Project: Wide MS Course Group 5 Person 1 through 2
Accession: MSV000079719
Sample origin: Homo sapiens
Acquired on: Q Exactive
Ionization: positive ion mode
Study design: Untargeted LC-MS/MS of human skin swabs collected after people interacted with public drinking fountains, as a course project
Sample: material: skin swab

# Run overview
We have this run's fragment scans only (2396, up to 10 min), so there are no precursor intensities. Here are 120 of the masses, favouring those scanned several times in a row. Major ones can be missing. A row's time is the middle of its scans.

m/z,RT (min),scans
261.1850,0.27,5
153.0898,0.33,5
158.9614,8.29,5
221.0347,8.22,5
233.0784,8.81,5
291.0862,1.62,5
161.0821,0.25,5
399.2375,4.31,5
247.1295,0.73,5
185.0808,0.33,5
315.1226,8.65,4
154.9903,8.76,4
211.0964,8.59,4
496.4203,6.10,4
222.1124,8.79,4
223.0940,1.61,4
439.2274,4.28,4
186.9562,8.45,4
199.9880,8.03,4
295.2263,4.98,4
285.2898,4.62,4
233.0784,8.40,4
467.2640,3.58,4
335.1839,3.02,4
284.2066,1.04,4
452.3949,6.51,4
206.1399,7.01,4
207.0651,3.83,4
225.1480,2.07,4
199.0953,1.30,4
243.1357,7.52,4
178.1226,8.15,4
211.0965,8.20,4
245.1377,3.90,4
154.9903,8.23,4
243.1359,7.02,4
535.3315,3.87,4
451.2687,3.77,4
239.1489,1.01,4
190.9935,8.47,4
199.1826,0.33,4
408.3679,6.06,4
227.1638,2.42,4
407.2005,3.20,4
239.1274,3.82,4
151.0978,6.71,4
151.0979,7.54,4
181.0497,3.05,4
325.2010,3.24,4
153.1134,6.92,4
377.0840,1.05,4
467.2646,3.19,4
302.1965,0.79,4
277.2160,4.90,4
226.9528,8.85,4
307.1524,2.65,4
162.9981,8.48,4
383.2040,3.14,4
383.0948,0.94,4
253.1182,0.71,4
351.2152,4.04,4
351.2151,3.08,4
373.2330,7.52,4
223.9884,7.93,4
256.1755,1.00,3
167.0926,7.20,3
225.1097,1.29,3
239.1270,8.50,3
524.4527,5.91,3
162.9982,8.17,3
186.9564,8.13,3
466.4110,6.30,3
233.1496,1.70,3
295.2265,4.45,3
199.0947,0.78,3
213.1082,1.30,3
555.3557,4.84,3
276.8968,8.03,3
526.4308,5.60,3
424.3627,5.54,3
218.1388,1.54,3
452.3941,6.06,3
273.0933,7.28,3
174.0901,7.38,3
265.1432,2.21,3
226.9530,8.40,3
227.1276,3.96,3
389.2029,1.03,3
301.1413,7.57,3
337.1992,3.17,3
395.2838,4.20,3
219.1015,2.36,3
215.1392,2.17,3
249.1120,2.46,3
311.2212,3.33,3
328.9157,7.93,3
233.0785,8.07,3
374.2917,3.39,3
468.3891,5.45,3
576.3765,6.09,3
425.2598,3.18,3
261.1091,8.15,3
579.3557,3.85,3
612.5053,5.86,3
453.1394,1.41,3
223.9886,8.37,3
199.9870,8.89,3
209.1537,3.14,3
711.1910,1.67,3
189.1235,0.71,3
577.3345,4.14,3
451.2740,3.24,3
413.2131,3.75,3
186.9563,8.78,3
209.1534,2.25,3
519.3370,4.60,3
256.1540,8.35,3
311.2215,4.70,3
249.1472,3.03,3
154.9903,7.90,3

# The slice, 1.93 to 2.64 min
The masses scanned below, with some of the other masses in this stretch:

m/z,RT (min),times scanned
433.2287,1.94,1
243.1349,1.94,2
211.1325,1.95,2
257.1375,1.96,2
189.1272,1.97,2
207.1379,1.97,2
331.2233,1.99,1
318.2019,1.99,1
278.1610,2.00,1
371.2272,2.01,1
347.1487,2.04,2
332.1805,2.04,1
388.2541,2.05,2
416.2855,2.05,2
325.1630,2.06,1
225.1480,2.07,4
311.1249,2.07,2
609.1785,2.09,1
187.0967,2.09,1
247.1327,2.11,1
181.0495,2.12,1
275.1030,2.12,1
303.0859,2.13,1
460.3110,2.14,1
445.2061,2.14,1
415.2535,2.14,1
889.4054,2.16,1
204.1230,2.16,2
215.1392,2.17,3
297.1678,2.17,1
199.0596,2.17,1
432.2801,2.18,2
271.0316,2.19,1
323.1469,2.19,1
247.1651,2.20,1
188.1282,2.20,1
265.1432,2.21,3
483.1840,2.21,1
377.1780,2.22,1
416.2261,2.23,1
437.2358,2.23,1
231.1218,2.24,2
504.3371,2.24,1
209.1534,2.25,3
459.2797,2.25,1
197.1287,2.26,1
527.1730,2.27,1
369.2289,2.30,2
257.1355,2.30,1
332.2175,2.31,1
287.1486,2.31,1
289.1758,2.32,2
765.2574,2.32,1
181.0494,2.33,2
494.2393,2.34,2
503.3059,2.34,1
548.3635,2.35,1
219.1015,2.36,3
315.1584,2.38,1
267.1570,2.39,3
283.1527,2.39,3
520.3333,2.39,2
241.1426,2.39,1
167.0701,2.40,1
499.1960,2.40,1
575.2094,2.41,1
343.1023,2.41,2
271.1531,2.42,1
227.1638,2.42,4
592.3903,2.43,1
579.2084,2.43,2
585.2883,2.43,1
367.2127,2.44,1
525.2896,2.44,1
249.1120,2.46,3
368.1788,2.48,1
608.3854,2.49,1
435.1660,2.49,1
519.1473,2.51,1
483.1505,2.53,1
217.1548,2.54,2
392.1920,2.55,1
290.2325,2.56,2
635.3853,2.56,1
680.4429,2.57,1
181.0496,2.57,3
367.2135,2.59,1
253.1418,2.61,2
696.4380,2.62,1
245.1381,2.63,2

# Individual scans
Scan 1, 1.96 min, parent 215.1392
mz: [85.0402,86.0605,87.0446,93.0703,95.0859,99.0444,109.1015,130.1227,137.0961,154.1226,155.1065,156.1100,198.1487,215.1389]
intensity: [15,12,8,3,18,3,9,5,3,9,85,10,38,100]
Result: [M+H]+ of C10H18N2O3; a weak lead is Dethiobiotin, CC1NC(=O)NC1CCCCCC(=O)O or something close to it.
Structure candidates for C10H18N2O3 [M+H]+, most likely first: 0.31 Dethiobiotin, CC1NC(=O)NC1CCCCCC(=O)O; 0.69 none of these
Peak formulas, by exact mass: 85.0402 = C3H5N2O+; 86.0605 = C4H8NO+; 87.0446 = C4H7O2+; 95.0859 = C7H11+; 109.1015 = C8H13+; 130.1227 = C7H16NO+ (C3H3NO2 lost); 154.1226 = C9H16NO+ (CH3NO2 lost); 155.1065 = C9H15O2+ (CH4N2O lost); 215.1389 = C10H19N2O3+ precursor

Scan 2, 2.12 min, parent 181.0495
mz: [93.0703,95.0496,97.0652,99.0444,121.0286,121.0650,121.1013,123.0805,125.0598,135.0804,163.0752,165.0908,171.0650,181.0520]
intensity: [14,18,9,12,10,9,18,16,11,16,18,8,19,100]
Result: Precursor loses C2H4O2 to 121.0286, C3H2O3 to 95.0496. Small ions: 125.0598 C7H9O2+, 121.0650 C8H9O+, 99.0444 C5H7O2+, 97.0652 C6H9O+, 95.0496 C6H7O+, 93.0703 C7H9+. Formula: undetermined. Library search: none.

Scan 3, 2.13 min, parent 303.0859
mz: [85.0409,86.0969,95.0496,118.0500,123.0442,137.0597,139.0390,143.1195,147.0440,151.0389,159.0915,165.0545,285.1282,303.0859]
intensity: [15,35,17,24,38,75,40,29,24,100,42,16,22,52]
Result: Small ions: 139.0390 C7H7O3+, 123.0442 C7H7O2+, 118.0500 C4H8NO3+, 95.0496 C6H7O+, 86.0969 C5H12N+. Possible markers: 86.0969 (leucine or isoleucine immonium). Formula: undetermined. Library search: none.

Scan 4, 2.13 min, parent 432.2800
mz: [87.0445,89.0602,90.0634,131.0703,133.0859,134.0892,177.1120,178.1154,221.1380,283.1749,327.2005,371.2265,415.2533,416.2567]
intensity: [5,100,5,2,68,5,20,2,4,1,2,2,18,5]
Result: Likely Nonaethylene glycol, OCCOCCOCCOCCOCCOCCOCCOCCOCCO (C18H38O10, [M+NH4]+). Class: Organooxygen compounds.
Structure candidates for C18H38O10 [M+NH4]+, most likely first: 0.88 Nonaethylene glycol, OCCOCCOCCOCCOCCOCCOCCOCCOCCO; 0.12 none of these
Peak formulas, by exact mass: 87.0445 = C4H7O2+; 89.0602 = C4H9O2+ (piece *CCOCCO); 133.0859 = C6H13O3+ (piece *CCOCCOCCO); 177.1120 = C8H17O4+ (piece *CCOCCOCCOCCO); 221.1380 = C10H21O5+ (piece *CCOCCOCCOCCOCCO); 415.2533 = C18H39O10+ (NH3 lost)

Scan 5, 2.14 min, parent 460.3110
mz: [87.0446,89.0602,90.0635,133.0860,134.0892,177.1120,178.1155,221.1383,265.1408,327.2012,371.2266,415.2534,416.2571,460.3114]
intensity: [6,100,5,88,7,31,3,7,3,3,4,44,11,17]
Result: [M+NH4]+ of C20H42O10; best candidate, uncertain: PEG-10EO, CCOCCOCCOCCOCCOCCOCCOCCOCCOCCO. Class: Organooxygen compounds.
Structure candidates for C20H42O10 [M+NH4]+, most likely first: 0.55 PEG-10EO, CCOCCOCCOCCOCCOCCOCCOCCOCCOCCO; 0.45 none of these
Peak formulas, by exact mass: 87.0446 = C4H7O2+; 89.0602 = C4H9O2+; 133.0860 = C6H13O3+; 177.1120 = C8H17O4+; 221.1383 = C10H21O5+; 415.2534 = C18H39O10+ (C2H7N lost); 460.3114 = C20H46NO10+ precursor

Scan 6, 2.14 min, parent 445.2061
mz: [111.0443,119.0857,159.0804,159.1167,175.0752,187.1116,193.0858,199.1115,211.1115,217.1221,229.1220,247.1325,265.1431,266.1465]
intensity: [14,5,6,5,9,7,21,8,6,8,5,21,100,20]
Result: Level 2: C21H32O10 | [M+H]+ | CC(C=CC1(O)C2(C)COC1(C)CC(OC1OC(CO)C(O)C(O)C1O)C2)=CC(=O)O Isomers are not excluded.
Peak formulas, by exact mass: 111.0443 = C6H7O2+; 119.0857 = C9H11+; 159.0804 = C11H11O+; 159.1167 = C12H15+; 175.0752 = C11H11O2+; 187.1116 = C13H15O+; 193.0858 = C11H13O3+; 199.1115 = C14H15O+; 211.1115 = C15H15O+; 217.1221 = C14H17O2+; 229.1220 = C15H17O2+; 247.1325 = C15H19O3+; 265.1431 = C15H21O4+

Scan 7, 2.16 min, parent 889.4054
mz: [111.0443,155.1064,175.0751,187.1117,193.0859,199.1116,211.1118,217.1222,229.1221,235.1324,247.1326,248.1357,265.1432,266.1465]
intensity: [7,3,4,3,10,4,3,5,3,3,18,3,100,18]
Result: Appears at about the same time as scan 6, and the two masses fit one molecule, C21H32O10, as [M+H]+ there and [2M+H]+ here. The ion is then C42H65O20+.
Peak formulas, by exact mass: 111.0443 = C6H7O2+; 175.0751 = C11H11O2+; 193.0859 = C11H13O3+; 217.1222 = C14H17O2+; 247.1326 = C15H19O3+; 265.1432 = C15H21O4+

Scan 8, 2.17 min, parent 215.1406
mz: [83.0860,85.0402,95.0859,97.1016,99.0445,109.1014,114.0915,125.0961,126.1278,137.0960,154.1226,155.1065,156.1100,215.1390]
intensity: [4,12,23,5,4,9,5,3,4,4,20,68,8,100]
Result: Tentative composition C10H19N2O3+.
Peak formulas, by exact mass: 83.0860 = C6H11+; 85.0402 = C3H5N2O+; 95.0859 = C7H11+; 97.1016 = C7H13+; 99.0445 = C5H7O2+; 109.1014 = C8H13+; 114.0915 = C6H12NO+; 125.0961 = C8H13O+ (C2H6N2O2 lost); 126.1278 = C8H16N+ (C2H3NO3 lost); 137.0960 = C9H13O+ (CH6N2O2 lost); 154.1226 = C9H16NO+ (CH3NO2 lost); 155.1065 = C9H15O2+ (CH4N2O lost); 215.1390 = C10H19N2O3+ precursor

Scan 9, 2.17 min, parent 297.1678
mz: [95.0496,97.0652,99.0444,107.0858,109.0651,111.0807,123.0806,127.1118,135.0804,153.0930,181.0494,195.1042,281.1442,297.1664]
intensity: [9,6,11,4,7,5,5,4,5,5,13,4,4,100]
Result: Tentative composition C14H26NaO5+.
Peak formulas, by exact mass: 95.0496 = C6H7O+; 97.0652 = C6H9O+; 99.0444 = C5H7O2+; 107.0858 = C8H11+; 109.0651 = C7H9O+; 111.0807 = C7H11O+; 127.1118 = C8H15O+; 135.0804 = C9H11O+; 297.1664 = C14H26NaO5+ precursor

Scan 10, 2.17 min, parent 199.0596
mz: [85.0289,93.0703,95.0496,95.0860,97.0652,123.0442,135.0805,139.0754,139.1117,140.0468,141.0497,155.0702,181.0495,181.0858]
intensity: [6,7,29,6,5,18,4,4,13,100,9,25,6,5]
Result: [M+H]+ of C9H10O5. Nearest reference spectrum Syringic acid, C(=O)(O)c1cc(OC)c(O)c(OC)c1; the fit is partial, so an isomer is as likely.
Peak formulas, by exact mass: 95.0496 = C6H7O+; 97.0652 = C6H9O+; 123.0442 = C7H7O2+ (C2H4O3 lost); 140.0468 = C7H8O3+•; 155.0702 = C8H11O3+ (CO2 lost); 181.0495 = C9H9O4+ (H2O lost)

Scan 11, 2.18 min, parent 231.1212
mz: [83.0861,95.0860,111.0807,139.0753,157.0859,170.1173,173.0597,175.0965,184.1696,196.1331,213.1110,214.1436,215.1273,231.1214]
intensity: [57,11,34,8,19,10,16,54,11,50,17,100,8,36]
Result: Tentative composition C11H19O5+. A better scan would help confirm this.

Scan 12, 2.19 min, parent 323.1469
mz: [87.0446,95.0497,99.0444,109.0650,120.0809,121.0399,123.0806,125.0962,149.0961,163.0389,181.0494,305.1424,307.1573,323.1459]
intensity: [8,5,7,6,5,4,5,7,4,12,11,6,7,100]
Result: Small ions: 125.0962 C8H13O+, 120.0809 C8H10N+, 109.0650 C7H9O+, 99.0444 C5H7O2+, 95.0497 C6H7O+, 87.0446 C4H7O2+. Possible markers: 120.0809 (phenylalanine immonium). Formula: undetermined. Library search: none.

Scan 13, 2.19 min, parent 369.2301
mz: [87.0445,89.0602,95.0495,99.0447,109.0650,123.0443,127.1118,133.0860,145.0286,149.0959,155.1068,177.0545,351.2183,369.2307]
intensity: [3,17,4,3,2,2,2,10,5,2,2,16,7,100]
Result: Small ions: 155.1068 C9H15O2+, 133.0860 C6H13O3+, 127.1118 C8H15O+, 123.0443 C7H7O2+, 109.0650 C7H9O+, 99.0447 C5H7O2+, 95.0495 C6H7O+, 89.0602 C4H9O2+, 87.0445 C4H7O2+. Possible markers: 133.0860 (polyethylene glycol unit), 89.0602 (polyethylene glycol unit). Candidate ion formulas, none certain: C17H37O6S+ 0.12. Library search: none.

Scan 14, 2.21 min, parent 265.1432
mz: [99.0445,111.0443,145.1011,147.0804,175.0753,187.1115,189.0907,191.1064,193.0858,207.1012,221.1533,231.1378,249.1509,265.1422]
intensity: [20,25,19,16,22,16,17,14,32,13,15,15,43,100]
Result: Ion C15H21O4+, likely [M+H]+ of C15H20O4; structure open.
Peak formulas, by exact mass: 99.0445 = C5H7O2+; 111.0443 = C6H7O2+; 145.1011 = C11H13+; 147.0804 = C10H11O+; 175.0753 = C11H11O2+ (C4H10O2 lost); 187.1115 = C13H15O+ (C2H6O3 lost); 189.0907 = C12H13O2+ (C3H8O2 lost); 191.1064 = C12H15O2+ (C3H6O2 lost); 193.0858 = C11H13O3+ (C4H8O lost); 207.1012 = C12H15O3+ (C3H6O lost); 221.1533 = C14H21O2+ (CO2 lost); 265.1422 = C15H21O4+ precursor

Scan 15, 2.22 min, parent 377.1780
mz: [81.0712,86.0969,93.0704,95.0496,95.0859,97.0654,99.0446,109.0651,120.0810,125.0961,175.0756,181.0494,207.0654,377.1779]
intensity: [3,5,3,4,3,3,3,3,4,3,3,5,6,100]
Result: Small ions: 125.0961 C8H13O+, 120.0810 C8H10N+, 109.0651 C7H9O+, 99.0446 C5H7O2+, 97.0654 C6H9O+, 95.0859 C7H11+, 95.0496 C6H7O+, 93.0704 C7H9+, 86.0969 C5H12N+. Possible markers: 120.0810 (phenylalanine immonium), 86.0969 (leucine or isoleucine immonium). Formula: undetermined. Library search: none.

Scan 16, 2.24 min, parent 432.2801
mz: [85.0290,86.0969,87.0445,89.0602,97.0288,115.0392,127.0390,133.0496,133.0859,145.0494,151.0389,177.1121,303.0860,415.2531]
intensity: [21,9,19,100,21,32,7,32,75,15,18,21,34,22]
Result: Tentative composition C18H42NO10+.
Peak formulas, by exact mass: 85.0290 = C4H5O2+; 86.0969 = C5H12N+; 87.0445 = C4H7O2+; 89.0602 = C4H9O2+; 97.0288 = C5H5O2+; 115.0392 = C5H7O3+; 127.0390 = C6H7O3+; 133.0496 = C5H9O4+; 133.0859 = C6H13O3+; 145.0494 = C6H9O4+; 151.0389 = C8H7O3+; 177.1121 = C8H17O4+; 415.2531 = C18H39O10+ (NH3 lost)

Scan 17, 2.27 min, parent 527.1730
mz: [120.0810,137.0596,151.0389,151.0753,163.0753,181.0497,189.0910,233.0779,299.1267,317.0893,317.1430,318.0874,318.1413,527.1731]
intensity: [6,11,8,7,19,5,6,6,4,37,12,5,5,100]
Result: Small ions: 120.0810 C8H10N+. Possible markers: 120.0810 (phenylalanine immonium). Candidate ion formulas, none certain: C19H31N2O15+ 0.10. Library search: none.

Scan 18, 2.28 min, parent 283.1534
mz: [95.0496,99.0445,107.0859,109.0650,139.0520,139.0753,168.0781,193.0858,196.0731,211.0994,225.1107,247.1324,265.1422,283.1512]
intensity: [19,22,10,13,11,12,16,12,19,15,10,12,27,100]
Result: Ion C13H24NaO5+, likely [M+Na]+ of C13H24O5; structure open.
Peak formulas, by exact mass: 95.0496 = C6H7O+; 99.0445 = C5H7O2+; 107.0859 = C8H11+; 109.0650 = C7H9O+; 139.0753 = C8H11O2+; 225.1107 = C10H18NaO4+ (C3H6O lost); 265.1422 = C13H22NaO4+ (H2O lost); 283.1512 = C13H24NaO5+ precursor

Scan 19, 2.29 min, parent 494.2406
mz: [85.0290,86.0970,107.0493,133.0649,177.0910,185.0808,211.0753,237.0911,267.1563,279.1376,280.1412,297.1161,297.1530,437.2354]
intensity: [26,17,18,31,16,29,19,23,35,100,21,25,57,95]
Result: Ion C25H36NO9+, likely [M+NH4]+ of C25H32O9; structure open.

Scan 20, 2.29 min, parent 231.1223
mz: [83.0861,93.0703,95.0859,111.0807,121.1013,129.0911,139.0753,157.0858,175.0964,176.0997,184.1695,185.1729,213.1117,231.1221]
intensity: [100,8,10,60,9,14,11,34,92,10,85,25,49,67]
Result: Ion C11H19O5+, likely [M+H]+ of C11H18O5; structure open.
Structure candidates for C11H18O5 [M+H]+, most likely first: 0.23 8-(oxiran-2-ylmethoxy)-8-oxooctanoic acid, O=C(O)CCCCCCC(=O)OCC1CO1; 0.77 none of these
Peak formulas, by exact mass: 83.0861 = C6H11+; 93.0703 = C7H9+; 95.0859 = C7H11+; 111.0807 = C7H11O+; 121.1013 = C9H13+; 129.0911 = C7H13O2+; 139.0753 = C8H11O2+ (C3H8O3 lost); 157.0858 = C8H13O3+ (C3H6O2 lost); 175.0964 = C8H15O4+ (C3H4O lost); 213.1117 = C11H17O4+ (H2O lost); 231.1221 = C11H19O5+ precursor

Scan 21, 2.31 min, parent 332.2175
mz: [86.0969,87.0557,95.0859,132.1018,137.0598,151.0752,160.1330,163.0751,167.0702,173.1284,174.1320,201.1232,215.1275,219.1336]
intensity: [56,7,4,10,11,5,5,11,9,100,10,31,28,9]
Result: Ion C15H30N3O5+, likely [M+H]+ of C15H29N3O5; structure open.
Peak formulas, by exact mass: 86.0969 = C5H12N+; 87.0557 = C3H7N2O+; 95.0859 = C7H11+; 132.1018 = C6H14NO2+; 137.0598 = C8H9O2+; 151.0752 = C9H11O2+; 160.1330 = C8H18NO2+; 163.0751 = C10H11O2+; 167.0702 = C9H11O3+; 173.1284 = C8H17N2O2+; 201.1232 = C9H17N2O3+; 215.1275 = C11H19O4+; 219.1336 = C9H19N2O4+

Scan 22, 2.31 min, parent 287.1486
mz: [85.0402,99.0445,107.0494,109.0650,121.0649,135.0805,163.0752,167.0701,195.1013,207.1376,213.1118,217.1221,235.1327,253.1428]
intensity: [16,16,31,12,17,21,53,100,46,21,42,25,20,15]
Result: Tentative composition C14H23O6+.
Structure candidates for C14H22O6 [M+H]+, most likely first: 0.07 CCOC(=O)C1C(=O)CC(C)(O)C(C(=O)OCC)C1C; 0.03 2,4-bis(ethoxycarbonyl)-3-ethyl-2-methylpent-4-enoic acid, C=C(C(=O)OCC)C(CC)C(C)(C(=O)O)C(=O)OCC; 0.90 none of these
Peak formulas, by exact mass: 99.0445 = C5H7O2+; 107.0494 = C7H7O+; 109.0650 = C7H9O+; 121.0649 = C8H9O+; 135.0805 = C9H11O+; 167.0701 = C9H11O3+; 195.1013 = C11H15O3+ (C3H8O3 lost); 207.1376 = C13H19O2+ (CH4O4 lost); 213.1118 = C11H17O4+ (C3H6O2 lost)

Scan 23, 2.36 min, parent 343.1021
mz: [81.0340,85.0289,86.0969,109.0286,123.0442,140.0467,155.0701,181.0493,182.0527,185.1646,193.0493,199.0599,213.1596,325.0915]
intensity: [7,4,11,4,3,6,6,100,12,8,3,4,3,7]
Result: Precursor loses C6H10O5 to 181.0493. Small ions: 86.0969 C5H12N+, 81.0340 C5H5O+. Formula: undetermined. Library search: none.

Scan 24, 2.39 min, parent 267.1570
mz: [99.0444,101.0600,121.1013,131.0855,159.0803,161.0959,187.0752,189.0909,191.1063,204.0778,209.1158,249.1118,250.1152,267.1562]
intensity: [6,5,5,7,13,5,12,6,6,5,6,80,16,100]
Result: Small ions: 101.0600 C5H9O2+, 99.0444 C5H7O2+. Formula: undetermined. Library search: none.

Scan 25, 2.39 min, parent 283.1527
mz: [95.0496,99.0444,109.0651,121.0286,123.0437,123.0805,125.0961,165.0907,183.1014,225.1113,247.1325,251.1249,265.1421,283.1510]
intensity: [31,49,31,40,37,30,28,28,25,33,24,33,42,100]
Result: Ion C13H24NaO5+, likely [M+Na]+ of C13H24O5; structure open. A better scan would help confirm this.
Peak formulas, by exact mass: 95.0496 = C6H7O+; 99.0444 = C5H7O2+; 109.0651 = C7H9O+; 121.0286 = C7H5O2+; 123.0437 = C7H7O2+; 125.0961 = C8H13O+; 165.0907 = C10H13O2+; 183.1014 = C10H15O3+; 251.1249 = C12H20NaO4+ (CH4O lost); 265.1421 = C13H22NaO4+ (H2O lost); 283.1510 = C13H24NaO5+ precursor

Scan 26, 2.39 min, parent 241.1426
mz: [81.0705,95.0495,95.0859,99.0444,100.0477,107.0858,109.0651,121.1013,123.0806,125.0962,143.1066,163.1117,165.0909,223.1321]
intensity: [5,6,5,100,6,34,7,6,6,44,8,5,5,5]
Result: Ion C13H21O4+, likely [M+H]+ of C13H20O4; structure open.
Structure candidates for C13H20O4 [M+H]+, most likely first: 0.13 6,6-dimethylundecane-2,5,7,10-tetrone, CC(=O)CCC(=O)C(C)(C)C(=O)CCC(C)=O (in silico); 0.08 tridecane-2,5,9,12-tetrone, CC(=O)CCC(=O)CCCC(=O)CCC(C)=O; 0.03 CC12CCC3(OO1)C(C)(C)CCC(=O)C3(C)O2; 0.76 none of these
Peak formulas, by exact mass: 81.0705 = C6H9+; 95.0495 = C6H7O+; 95.0859 = C7H11+; 99.0444 = C5H7O2+; 107.0858 = C8H11+; 109.0651 = C7H9O+; 121.1013 = C9H13+; 125.0962 = C8H13O+; 143.1066 = C8H15O2+ (C5H6O2 lost); 163.1117 = C11H15O+ (C2H6O3 lost); 165.0909 = C10H13O2+ (C3H8O2 lost); 223.1321 = C13H19O3+ (H2O lost)

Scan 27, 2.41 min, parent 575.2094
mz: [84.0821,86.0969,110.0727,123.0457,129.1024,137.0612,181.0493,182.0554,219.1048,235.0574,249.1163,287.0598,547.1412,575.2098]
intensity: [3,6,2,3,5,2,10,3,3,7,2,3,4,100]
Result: Small ions: 129.1024 C6H13N2O+, 86.0969 C5H12N+. Possible markers: 86.0969 (leucine or isoleucine immonium). Formula: undetermined. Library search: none.

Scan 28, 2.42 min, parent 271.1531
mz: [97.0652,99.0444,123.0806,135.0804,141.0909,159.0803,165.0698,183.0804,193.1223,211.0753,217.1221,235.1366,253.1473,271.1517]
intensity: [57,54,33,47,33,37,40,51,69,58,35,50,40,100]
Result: Precursor loses 3 H2O to 217.1221. Small ions: 99.0444 C5H7O2+, 97.0652 C6H9O+. Formula: undetermined. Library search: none.

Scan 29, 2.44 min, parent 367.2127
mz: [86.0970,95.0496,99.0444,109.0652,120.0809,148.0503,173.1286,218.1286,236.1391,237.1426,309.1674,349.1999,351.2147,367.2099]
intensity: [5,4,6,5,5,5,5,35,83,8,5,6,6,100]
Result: Tentative composition C20H31O6+. A better scan would help confirm this.

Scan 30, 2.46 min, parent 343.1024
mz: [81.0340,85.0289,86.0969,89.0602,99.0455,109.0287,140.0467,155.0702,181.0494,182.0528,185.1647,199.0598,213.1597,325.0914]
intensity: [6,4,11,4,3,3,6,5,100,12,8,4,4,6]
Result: Precursor loses C6H10O5 to 181.0494. Small ions: 86.0969 C5H12N+, 81.0340 C5H5O+. Formula: undetermined. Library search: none.

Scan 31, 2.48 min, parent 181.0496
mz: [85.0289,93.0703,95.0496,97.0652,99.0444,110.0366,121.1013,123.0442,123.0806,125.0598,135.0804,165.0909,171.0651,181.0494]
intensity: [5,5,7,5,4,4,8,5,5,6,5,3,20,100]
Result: The ion is C9H9O4+. May be an in-source fragment.
Peak formulas, by exact mass: 85.0289 = C4H5O2+ (C5H4O2 lost); 93.0703 = C7H9+ (C2O4 lost); 95.0496 = C6H7O+ (C3H2O3 lost); 97.0652 = C6H9O+ (C3O3 lost); 99.0444 = C5H7O2+ (C4H2O2 lost); 110.0366 = C6H6O2+•; 123.0442 = C7H7O2+ (C2H2O2 lost); 125.0598 = C7H9O2+ (C2O2 lost); 181.0494 = C9H9O4+ precursor

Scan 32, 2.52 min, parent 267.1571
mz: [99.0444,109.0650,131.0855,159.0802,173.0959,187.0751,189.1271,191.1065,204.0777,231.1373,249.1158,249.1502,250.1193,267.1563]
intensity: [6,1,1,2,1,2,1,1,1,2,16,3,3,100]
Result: The ion is C13H24NaO4+. Another ion of the same compound would help confirm this.

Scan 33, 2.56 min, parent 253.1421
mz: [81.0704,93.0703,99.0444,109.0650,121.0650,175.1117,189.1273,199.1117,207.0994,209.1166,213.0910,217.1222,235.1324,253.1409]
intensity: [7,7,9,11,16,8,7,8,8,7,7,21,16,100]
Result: Precursor loses H2O to 235.1324, 2 H2O to 217.1222, C2H6O to 207.0994, 3 H2O to 199.1117. Candidate ion formulas, none certain: C14H21O4+ 0.86. The first would be C14H20O4 as [M+H]+. Under C14H21O4+: peaks explained: 235.1324 C14H19O3+, 217.1222 C14H17O2+, 209.1166 C12H17O3+, 199.1117 C14H15O+, 189.1273 C13H17O+, 175.1117 C12H15O+, 121.0650 C8H9O+, 109.0650 C7H9O+, 99.0444 C5H7O2+, 93.0703 C7H9+, 81.0704 C6H9+. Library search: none. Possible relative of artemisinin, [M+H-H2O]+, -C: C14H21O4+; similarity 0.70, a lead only.

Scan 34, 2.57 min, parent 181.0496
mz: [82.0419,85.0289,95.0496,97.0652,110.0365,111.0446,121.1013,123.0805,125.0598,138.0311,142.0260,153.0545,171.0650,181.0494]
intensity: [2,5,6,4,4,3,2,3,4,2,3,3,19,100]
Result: The ion is C9H9O4+. May be an in-source fragment.
Peak formulas, by exact mass: 85.0289 = C4H5O2+ (C5H4O2 lost); 95.0496 = C6H7O+ (C3H2O3 lost); 97.0652 = C6H9O+ (C3O3 lost); 110.0365 = C6H6O2+•; 111.0446 = C6H7O2+ (C3H2O2 lost); 125.0598 = C7H9O2+ (C2O2 lost); 138.0311 = C7H6O3+•; 142.0260 = C6H6O4+•; 153.0545 = C8H9O3+ (CO lost); 181.0494 = C9H9O4+ precursor

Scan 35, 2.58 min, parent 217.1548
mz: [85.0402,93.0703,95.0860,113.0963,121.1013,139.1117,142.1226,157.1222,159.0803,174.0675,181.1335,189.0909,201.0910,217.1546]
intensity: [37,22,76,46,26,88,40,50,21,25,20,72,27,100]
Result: Tentative composition C10H21N2O3+.
Peak formulas, by exact mass: 85.0402 = C3H5N2O+; 93.0703 = C7H9+; 95.0860 = C7H11+; 113.0963 = C7H13O+; 121.1013 = C9H13+; 139.1117 = C9H15O+ (CH6N2O2 lost); 142.1226 = C8H16NO+ (C2H5NO2 lost); 157.1222 = C9H17O2+ (CH4N2O lost); 181.1335 = C10H17N2O+ (2 H2O lost); 217.1546 = C10H21N2O3+ precursor

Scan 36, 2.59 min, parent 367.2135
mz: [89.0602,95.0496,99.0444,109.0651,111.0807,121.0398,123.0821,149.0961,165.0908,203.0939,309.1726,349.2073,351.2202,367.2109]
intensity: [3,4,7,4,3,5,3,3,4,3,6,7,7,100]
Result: Small ions: 149.0961 C10H13O+, 111.0807 C7H11O+, 109.0651 C7H9O+, 99.0444 C5H7O2+, 95.0496 C6H7O+, 89.0602 C4H9O2+. Possible markers: 89.0602 (polyethylene glycol unit). Formula: undetermined. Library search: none.

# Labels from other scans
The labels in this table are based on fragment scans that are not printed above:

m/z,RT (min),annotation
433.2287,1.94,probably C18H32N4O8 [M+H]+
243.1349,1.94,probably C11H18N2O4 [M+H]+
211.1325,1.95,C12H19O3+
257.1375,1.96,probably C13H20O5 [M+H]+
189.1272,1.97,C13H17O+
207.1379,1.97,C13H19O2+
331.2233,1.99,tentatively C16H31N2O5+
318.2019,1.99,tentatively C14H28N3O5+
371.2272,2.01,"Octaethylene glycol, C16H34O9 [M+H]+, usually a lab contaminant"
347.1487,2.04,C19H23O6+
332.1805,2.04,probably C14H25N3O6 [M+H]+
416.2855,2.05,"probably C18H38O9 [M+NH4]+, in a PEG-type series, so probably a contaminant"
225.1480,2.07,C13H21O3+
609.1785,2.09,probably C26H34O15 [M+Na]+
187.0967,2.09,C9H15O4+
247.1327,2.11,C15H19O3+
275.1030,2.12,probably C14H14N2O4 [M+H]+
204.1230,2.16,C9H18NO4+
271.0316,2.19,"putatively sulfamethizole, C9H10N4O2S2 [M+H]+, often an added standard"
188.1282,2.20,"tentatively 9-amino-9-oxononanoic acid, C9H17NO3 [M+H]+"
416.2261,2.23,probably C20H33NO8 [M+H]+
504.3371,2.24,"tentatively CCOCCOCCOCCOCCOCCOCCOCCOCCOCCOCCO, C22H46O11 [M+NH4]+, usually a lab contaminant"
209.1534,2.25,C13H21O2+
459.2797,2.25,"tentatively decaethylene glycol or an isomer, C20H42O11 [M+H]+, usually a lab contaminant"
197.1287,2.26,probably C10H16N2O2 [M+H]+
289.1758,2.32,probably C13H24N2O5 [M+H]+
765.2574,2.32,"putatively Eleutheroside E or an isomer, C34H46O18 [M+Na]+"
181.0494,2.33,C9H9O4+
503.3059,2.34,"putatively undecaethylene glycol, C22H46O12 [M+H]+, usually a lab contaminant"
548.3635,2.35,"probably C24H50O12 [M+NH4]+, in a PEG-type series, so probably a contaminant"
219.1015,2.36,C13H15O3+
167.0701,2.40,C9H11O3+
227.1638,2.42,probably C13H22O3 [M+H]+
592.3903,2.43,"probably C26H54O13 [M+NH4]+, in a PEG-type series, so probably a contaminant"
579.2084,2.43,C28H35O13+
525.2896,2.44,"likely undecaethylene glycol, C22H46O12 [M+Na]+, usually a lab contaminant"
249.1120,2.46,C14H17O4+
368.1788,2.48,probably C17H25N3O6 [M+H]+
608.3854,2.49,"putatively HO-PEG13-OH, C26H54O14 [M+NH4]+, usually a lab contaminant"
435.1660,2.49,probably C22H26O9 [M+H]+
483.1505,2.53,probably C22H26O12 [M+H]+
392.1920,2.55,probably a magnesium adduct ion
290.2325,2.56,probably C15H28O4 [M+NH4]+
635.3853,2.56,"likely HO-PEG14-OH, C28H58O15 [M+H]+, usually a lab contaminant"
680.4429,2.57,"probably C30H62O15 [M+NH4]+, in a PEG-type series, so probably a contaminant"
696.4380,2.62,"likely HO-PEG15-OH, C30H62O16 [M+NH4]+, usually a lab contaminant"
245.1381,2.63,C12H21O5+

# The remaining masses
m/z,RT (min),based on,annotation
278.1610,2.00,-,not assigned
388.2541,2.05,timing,"probably [M+NH4]+ of the molecule that gives 371.2272 (Octaethylene glycol), usually a lab contaminant"
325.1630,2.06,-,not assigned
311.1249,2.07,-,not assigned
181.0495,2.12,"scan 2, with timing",probably [M+H-H2O]+ of the molecule that gives 199.0596 (tentatively Syringic acid or an isomer)
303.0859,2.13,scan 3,not assigned
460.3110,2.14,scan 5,"tentatively PEG-10EO, C20H42O10 [M+NH4]+, usually a lab contaminant"
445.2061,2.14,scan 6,"putatively CC(C=CC1(O)C2(C)COC1(C)CC(OC1OC(CO)C(O)C(O)C1O)C2)=CC(=O)O or an isomer, C21H32O10 [M+H]+"
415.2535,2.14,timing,"probably [M+H]+ of the molecule that gives 432.2801 (likely Nonaethylene glycol), usually a lab contaminant"
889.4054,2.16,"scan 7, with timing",probably [2M+H]+ of the molecule that gives 445.2061 (C21H32O10)
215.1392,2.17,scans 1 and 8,"tentatively Dethiobiotin or an isomer, C10H18N2O3 [M+H]+"
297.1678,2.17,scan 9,tentatively C14H26NaO5+
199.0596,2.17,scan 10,"tentatively Syringic acid or an isomer, C9H10O5 [M+H]+"
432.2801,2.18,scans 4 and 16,"likely Nonaethylene glycol, C18H38O10 [M+NH4]+, usually a lab contaminant"
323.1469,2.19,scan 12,not assigned
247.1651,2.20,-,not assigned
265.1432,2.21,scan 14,probably C15H20O4 [M+H]+
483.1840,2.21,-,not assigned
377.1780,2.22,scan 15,not assigned
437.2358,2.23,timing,"probably [M+Na]+ of the molecule that gives 432.2801 (likely Nonaethylene glycol), usually a lab contaminant"
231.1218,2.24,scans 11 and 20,probably C11H18O5 [M+H]+
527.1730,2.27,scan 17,not assigned
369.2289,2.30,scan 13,not assigned
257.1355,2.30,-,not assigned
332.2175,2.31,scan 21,probably C15H29N3O5 [M+H]+
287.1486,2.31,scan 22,tentatively C14H23O6+
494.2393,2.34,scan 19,probably C25H32O9 [M+NH4]+
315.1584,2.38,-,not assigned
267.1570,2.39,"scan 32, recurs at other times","probably C13H24NaO4+ (perhaps background, or a peak's tail)"
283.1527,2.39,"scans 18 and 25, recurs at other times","probably C13H24O5 [M+Na]+ (perhaps background, or a peak's tail)"
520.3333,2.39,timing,"probably [M+NH4]+ of the molecule that gives 503.3059 (putatively undecaethylene glycol), usually a lab contaminant"
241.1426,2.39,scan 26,probably C13H20O4 [M+H]+
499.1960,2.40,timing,probably [M+Na]+ of the molecule that gives 494.2393 (C25H32O9)
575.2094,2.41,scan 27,not assigned
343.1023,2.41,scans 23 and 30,not assigned
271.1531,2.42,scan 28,not assigned
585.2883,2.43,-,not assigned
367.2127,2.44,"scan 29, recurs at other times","tentatively C20H31O6+ (perhaps background, or a peak's tail)"
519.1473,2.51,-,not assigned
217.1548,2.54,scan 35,tentatively C10H21N2O3+
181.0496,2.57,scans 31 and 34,C9H9O4+
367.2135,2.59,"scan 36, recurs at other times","not assigned (perhaps background, or a peak's tail)"
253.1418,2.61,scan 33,not assigned

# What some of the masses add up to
- At 2.01 min, 2 masses probably come from one molecule, Octaethylene glycol (C16H34O9), usually a lab contaminant: 371.2272 [M+H]+ and 388.2541 [M+NH4]+.
- At 2.14 min, 2 masses probably come from one molecule, putatively CC(C=CC1(O)C2(C)COC1(C)CC(OC1OC(CO)C(O)C(O)C1O)C2)=CC(=O)O or an isomer (C21H32O10): 445.2061 [M+H]+ and 889.4054 [2M+H]+.
- At 2.17 min, 2 masses probably come from one molecule, tentatively Syringic acid or an isomer (C9H10O5): 199.0596 [M+H]+ and 181.0495 [M+H-H2O]+.
- At 2.18 min, 3 masses probably come from one molecule, likely Nonaethylene glycol (C18H38O10), usually a lab contaminant: 432.2801 [M+NH4]+, 415.2535 [M+H]+ and 437.2358 [M+Na]+.
- At 2.34 min, 2 masses probably come from one molecule, C25H32O9: 494.2393 [M+NH4]+ and 499.1960 [M+Na]+.
- At 2.34 min, 2 masses probably come from one molecule, putatively undecaethylene glycol (C22H46O12), usually a lab contaminant: 503.3059 [M+H]+ and 520.3333 [M+NH4]+.